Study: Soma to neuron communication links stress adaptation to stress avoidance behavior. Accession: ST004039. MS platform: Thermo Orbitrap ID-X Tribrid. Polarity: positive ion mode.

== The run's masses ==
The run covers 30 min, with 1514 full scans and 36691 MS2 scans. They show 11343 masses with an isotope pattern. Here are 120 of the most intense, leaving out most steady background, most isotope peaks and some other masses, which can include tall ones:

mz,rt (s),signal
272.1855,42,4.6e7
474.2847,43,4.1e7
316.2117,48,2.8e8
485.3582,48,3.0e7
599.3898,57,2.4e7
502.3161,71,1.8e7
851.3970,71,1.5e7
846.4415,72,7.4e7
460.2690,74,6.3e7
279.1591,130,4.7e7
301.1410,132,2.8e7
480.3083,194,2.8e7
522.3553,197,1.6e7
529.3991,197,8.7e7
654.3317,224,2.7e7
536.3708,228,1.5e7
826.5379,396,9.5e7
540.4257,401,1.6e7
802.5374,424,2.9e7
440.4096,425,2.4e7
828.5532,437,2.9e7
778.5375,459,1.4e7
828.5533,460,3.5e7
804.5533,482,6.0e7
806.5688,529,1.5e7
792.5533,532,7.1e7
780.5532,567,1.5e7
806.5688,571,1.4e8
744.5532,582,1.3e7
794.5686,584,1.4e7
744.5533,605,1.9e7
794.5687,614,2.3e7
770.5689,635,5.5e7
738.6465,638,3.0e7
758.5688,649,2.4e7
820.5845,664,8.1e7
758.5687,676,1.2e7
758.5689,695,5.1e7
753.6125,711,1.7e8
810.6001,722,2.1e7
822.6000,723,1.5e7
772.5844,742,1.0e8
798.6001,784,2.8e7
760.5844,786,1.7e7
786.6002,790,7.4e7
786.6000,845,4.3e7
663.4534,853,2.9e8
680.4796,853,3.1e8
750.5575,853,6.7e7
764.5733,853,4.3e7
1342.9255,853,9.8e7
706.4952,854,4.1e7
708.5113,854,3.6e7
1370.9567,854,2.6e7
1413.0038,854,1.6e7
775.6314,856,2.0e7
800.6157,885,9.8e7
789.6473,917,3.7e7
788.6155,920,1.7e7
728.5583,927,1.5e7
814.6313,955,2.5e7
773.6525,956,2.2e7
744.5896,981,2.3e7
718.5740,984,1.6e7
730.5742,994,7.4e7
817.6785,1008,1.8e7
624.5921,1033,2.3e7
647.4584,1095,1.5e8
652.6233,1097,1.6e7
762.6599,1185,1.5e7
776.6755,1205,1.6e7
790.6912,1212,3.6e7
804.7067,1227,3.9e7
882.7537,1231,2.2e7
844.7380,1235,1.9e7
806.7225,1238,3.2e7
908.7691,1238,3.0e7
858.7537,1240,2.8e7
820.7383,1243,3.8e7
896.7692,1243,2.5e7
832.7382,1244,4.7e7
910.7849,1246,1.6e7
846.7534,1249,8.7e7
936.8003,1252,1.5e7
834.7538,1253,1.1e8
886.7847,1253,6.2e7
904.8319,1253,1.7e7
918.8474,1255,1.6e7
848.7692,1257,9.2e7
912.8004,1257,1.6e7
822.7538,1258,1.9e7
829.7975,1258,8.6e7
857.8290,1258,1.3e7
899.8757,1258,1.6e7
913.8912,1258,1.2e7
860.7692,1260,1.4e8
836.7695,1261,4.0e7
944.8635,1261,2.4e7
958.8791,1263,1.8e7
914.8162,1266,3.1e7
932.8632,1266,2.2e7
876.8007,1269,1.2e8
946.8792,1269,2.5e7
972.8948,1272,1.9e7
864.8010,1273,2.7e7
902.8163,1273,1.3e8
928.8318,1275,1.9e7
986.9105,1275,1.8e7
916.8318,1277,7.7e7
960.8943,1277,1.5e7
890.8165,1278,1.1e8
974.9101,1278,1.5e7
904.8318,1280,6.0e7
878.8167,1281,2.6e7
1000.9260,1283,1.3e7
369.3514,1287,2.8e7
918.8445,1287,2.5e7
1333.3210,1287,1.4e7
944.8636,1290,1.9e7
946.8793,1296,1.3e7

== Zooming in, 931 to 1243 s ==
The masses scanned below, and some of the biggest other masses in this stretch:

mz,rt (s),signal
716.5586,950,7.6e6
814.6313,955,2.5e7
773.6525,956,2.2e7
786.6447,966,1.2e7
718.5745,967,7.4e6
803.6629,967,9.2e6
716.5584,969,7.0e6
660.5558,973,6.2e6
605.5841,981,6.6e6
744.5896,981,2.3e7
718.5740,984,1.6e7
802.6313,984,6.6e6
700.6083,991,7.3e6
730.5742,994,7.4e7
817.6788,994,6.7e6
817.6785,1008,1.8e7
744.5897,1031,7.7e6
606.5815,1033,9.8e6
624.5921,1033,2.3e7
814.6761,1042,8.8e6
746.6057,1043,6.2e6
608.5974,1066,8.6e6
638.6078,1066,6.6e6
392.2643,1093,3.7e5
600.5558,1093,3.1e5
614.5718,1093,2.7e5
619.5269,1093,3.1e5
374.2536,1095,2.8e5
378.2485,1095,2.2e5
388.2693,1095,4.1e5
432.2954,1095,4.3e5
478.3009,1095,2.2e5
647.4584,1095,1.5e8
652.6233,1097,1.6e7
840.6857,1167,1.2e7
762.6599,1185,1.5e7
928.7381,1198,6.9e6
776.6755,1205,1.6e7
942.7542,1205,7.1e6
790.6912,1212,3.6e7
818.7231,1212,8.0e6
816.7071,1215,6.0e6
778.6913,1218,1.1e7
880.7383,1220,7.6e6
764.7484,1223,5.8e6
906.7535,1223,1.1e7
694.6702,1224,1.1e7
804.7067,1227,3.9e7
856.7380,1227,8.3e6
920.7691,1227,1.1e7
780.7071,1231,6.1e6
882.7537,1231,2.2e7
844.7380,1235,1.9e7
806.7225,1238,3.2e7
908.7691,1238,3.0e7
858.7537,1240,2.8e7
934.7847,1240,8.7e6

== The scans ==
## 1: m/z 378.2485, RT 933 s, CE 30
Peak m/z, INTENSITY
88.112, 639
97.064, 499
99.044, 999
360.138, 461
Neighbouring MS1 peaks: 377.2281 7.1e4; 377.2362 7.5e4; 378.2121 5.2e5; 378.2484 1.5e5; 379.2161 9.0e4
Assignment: Fragments: 99.044 C5H7O2+, 97.064 C6H9O+, 88.112 C5H14N+. Ion formula C18H36NO7+; adduct and structure open.

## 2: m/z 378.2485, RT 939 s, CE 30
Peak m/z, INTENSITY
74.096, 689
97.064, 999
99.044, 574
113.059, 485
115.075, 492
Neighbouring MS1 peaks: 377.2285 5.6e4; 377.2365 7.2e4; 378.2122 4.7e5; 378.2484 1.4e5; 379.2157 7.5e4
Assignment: Assigned product ions: 115.075 C6H11O2+, 99.044 C5H7O2+, 97.064 C6H9O+, 74.096 C4H12N+. Ion formula C18H36NO7+; adduct and structure open.

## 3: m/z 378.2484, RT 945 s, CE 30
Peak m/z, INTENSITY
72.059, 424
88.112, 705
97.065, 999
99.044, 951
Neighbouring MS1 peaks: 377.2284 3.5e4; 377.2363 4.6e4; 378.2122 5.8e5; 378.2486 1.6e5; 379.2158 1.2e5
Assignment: Assigned product ions: 99.044 C5H7O2+, 97.065 C6H9O+, 88.112 C5H14N+. Ion formula C18H36NO7+; adduct and structure open.

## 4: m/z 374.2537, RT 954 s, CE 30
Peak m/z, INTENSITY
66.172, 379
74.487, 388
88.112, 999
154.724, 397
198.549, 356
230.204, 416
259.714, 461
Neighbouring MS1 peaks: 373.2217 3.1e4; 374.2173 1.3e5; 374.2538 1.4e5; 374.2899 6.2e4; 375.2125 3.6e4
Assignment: Best ion formula, uncertain: C19H36NO6+. A better scan would help confirm this. Some main peaks are unassigned, so the spectrum may be mixed. The spectrum may be mixed.

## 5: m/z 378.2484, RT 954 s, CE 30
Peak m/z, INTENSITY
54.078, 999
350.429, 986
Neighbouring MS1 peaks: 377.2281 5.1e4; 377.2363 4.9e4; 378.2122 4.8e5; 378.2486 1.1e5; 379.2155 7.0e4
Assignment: Best ion formula, uncertain: C18H36NO7+. A better scan would help confirm this. Some main peaks are unassigned, so the spectrum may be mixed. The spectrum may be mixed.

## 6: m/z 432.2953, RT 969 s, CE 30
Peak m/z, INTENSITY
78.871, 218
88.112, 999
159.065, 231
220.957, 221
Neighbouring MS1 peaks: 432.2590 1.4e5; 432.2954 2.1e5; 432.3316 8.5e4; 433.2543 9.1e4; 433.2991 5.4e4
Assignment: Best ion formula, uncertain: C22H42NO7+. A better scan would help confirm this. The spectrum may be mixed.

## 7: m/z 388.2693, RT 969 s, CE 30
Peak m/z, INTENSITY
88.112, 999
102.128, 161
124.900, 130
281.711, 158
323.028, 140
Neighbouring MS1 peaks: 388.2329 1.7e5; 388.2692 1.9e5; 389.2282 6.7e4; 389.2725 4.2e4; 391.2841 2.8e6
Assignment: Assigned ions: 102.128 C6H16N+, 88.112 C5H14N+. Best ion formula, uncertain: C20H38NO6+. The spectrum may be mixed.

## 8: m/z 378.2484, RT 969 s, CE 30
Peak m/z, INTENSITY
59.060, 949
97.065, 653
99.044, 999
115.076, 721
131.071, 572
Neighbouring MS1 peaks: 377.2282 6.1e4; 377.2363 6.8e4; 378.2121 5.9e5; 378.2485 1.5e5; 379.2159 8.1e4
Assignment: Peaks explained: 115.076 C6H11O2+, 99.044 C5H7O2+, 97.065 C6H9O+. Best ion formula, uncertain: C18H36NO7+. The spectrum may be mixed.

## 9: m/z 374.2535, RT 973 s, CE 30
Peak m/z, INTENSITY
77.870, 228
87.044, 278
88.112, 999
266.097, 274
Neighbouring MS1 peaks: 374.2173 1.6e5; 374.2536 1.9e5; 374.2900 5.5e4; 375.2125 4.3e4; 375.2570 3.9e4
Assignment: Best ion formula, uncertain: C19H36NO6+. The spectrum may be mixed.

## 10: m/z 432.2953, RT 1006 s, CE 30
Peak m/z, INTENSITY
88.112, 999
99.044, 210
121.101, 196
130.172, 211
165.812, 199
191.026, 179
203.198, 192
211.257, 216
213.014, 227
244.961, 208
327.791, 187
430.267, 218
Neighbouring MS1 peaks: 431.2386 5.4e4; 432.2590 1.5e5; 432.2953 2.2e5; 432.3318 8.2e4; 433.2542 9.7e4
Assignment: Best ion formula, uncertain: C22H42NO7+. A better scan would help confirm this. Some main peaks are unassigned, so the spectrum may be mixed. The spectrum may be mixed.

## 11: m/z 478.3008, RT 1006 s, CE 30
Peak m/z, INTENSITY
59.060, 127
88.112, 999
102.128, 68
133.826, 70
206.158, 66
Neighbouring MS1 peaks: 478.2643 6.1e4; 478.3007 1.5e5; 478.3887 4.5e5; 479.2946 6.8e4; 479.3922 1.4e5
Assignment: Low-mass fragments fit 88.112 C5H14N+, 59.060 C2H7N2+. The spectrum may be mixed.

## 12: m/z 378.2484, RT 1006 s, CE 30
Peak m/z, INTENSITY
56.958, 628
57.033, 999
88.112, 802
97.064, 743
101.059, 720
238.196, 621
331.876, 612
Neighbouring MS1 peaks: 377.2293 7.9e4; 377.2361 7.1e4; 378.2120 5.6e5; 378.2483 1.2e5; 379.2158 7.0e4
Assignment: Best ion formula, uncertain: C18H36NO7+. The spectrum may be mixed.

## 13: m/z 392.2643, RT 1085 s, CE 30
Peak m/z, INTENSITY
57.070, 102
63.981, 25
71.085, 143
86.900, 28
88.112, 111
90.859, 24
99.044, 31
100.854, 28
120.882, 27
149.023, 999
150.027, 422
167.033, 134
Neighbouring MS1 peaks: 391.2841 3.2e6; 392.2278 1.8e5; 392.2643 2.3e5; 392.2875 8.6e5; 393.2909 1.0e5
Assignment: Low-mass fragments fit 88.112 C5H14N+, 71.085 C5H11+, 57.070 C4H9+. The spectrum may be mixed.

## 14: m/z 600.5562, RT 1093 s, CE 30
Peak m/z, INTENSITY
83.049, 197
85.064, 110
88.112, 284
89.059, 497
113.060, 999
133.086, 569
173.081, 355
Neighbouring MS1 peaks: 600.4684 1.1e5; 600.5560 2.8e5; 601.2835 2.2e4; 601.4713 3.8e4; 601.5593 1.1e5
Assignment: Fragment formulas: 173.081 C8H13O4+, 113.060 C6H9O2+, 85.064 C5H9O+, 83.049 C5H7O+. Best ion formula, uncertain: C36H74NO5+.

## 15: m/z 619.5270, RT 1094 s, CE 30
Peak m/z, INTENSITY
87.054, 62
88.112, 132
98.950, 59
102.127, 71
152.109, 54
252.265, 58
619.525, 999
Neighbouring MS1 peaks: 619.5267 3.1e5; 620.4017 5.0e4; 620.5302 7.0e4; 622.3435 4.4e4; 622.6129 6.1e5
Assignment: Ion formula C37H72NaO5+; adduct and structure open. Another ion of the same compound would help confirm this.

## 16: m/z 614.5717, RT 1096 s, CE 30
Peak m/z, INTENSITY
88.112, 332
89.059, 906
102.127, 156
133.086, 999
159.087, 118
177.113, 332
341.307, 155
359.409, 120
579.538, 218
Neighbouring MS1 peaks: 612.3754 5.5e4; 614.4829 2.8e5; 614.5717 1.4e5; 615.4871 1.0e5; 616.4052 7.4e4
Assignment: Ion formula C37H76NO5+; adduct and structure open.

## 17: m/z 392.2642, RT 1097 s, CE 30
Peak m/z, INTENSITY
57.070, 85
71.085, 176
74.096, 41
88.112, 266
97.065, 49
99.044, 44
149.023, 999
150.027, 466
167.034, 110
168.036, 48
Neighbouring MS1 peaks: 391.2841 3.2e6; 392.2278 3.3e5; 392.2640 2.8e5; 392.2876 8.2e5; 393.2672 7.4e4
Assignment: Best ion formula, uncertain: C19H38NO7+. Another ion of the same compound would help confirm this. The spectrum may be mixed.

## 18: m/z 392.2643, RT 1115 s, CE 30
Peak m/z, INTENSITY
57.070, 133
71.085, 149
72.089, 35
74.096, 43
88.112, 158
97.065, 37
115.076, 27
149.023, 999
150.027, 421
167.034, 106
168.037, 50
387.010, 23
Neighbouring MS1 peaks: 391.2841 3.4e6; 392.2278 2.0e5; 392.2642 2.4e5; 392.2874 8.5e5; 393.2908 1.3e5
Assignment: Best ion formula, uncertain: C19H38NO7+. Another ion of the same compound would help confirm this. The spectrum may be mixed.

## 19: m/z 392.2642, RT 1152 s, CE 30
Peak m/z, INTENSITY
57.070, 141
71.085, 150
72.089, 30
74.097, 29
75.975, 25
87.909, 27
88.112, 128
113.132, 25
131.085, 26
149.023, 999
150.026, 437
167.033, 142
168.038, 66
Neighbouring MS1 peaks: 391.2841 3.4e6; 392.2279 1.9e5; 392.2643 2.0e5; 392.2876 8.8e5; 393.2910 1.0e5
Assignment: Best ion formula, uncertain: C19H38NO7+. Another ion of the same compound would help confirm this. The spectrum may be mixed.

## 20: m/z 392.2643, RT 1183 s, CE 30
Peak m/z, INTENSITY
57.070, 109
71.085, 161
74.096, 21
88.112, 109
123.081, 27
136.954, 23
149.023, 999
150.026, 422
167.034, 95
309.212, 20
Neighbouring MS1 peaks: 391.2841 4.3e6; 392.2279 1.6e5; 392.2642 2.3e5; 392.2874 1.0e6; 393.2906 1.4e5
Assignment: Best ion formula, uncertain: C19H38NO7+. Another ion of the same compound would help confirm this. The spectrum may be mixed.

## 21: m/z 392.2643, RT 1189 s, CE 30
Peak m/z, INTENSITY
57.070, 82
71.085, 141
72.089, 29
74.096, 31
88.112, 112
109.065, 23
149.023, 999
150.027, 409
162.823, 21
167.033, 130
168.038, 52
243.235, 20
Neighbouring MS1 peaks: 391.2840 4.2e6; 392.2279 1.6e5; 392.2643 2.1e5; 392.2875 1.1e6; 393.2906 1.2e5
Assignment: Best ion formula, uncertain: C19H38NO7+. Another ion of the same compound would help confirm this. The spectrum may be mixed.

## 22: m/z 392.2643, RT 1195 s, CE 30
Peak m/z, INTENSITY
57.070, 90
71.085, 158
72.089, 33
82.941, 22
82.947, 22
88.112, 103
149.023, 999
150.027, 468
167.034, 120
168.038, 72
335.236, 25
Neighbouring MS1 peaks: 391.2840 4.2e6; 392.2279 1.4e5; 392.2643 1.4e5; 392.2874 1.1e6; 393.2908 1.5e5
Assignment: Best ion formula, uncertain: C19H38NO7+. Another ion of the same compound would help confirm this. The spectrum may be mixed.

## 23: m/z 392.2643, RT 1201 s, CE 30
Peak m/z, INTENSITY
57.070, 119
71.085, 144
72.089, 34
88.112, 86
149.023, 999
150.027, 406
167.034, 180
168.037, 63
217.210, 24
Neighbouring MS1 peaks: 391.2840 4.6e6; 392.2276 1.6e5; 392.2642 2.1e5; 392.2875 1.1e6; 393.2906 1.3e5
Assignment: Low-mass fragments fit 88.112 C5H14N+, 71.085 C5H11+, 57.070 C4H9+. The spectrum may be mixed.

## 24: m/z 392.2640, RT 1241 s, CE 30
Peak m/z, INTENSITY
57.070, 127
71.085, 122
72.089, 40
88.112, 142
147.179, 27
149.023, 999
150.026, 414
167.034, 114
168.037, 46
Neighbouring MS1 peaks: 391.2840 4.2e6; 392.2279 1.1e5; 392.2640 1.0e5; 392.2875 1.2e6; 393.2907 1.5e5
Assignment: Best ion formula, uncertain: C19H38NO7+. Another ion of the same compound would help confirm this. The spectrum may be mixed.

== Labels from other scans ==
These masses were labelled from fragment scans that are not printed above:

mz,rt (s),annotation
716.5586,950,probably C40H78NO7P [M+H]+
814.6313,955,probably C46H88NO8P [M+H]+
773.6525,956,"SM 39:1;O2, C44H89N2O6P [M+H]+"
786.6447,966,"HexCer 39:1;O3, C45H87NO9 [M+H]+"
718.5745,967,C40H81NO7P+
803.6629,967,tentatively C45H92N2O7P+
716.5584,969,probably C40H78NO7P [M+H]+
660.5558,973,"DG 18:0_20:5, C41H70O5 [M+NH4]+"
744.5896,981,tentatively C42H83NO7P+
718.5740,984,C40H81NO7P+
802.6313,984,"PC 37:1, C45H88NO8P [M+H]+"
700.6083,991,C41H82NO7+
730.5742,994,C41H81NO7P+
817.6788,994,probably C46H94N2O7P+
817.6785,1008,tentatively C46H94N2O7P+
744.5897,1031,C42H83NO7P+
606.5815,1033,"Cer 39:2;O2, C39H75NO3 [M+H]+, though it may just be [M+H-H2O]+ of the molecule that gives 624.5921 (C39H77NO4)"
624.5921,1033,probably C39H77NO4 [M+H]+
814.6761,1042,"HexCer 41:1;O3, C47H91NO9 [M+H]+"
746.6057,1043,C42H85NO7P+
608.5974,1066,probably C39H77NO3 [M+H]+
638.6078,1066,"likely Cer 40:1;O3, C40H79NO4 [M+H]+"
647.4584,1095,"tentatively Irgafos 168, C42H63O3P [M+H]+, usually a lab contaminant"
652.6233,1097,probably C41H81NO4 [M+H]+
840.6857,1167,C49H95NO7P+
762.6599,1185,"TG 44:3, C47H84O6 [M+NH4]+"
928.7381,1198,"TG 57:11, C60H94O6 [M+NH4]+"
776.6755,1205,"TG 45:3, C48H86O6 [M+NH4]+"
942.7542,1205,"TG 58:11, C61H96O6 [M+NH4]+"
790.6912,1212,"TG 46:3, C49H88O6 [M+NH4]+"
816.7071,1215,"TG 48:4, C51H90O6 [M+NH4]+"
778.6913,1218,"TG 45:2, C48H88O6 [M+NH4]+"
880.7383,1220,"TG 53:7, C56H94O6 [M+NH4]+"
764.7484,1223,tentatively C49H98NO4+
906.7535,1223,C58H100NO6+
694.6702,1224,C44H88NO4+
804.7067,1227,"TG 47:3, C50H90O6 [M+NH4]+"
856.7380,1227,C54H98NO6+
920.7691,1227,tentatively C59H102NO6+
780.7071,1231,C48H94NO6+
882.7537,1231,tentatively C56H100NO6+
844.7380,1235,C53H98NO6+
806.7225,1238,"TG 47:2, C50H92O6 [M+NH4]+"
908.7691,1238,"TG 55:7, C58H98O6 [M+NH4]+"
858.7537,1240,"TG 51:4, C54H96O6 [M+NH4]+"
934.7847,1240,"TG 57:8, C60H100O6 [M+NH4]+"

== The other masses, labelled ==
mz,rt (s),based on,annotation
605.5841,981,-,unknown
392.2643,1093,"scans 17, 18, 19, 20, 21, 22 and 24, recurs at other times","tentatively C19H38NO7+ (the spectrum may be mixed) (perhaps background, or a peak's tail)"
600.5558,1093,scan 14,tentatively C36H74NO5+
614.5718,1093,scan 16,C37H76NO5+
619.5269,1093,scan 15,probably C37H72NaO5+
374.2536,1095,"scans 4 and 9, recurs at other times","tentatively C19H36NO6+ (the spectrum may be mixed) (perhaps background, or a peak's tail)"
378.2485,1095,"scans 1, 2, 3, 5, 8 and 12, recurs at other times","C18H36NO7+ (perhaps background, or a peak's tail)"
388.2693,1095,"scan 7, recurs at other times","tentatively C20H38NO6+ (the spectrum may be mixed) (perhaps background, or a peak's tail)"
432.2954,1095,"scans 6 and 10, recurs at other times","tentatively C22H42NO7+ (the spectrum may be mixed) (perhaps background, or a peak's tail)"
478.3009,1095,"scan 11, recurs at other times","unknown (perhaps background, or a peak's tail)"
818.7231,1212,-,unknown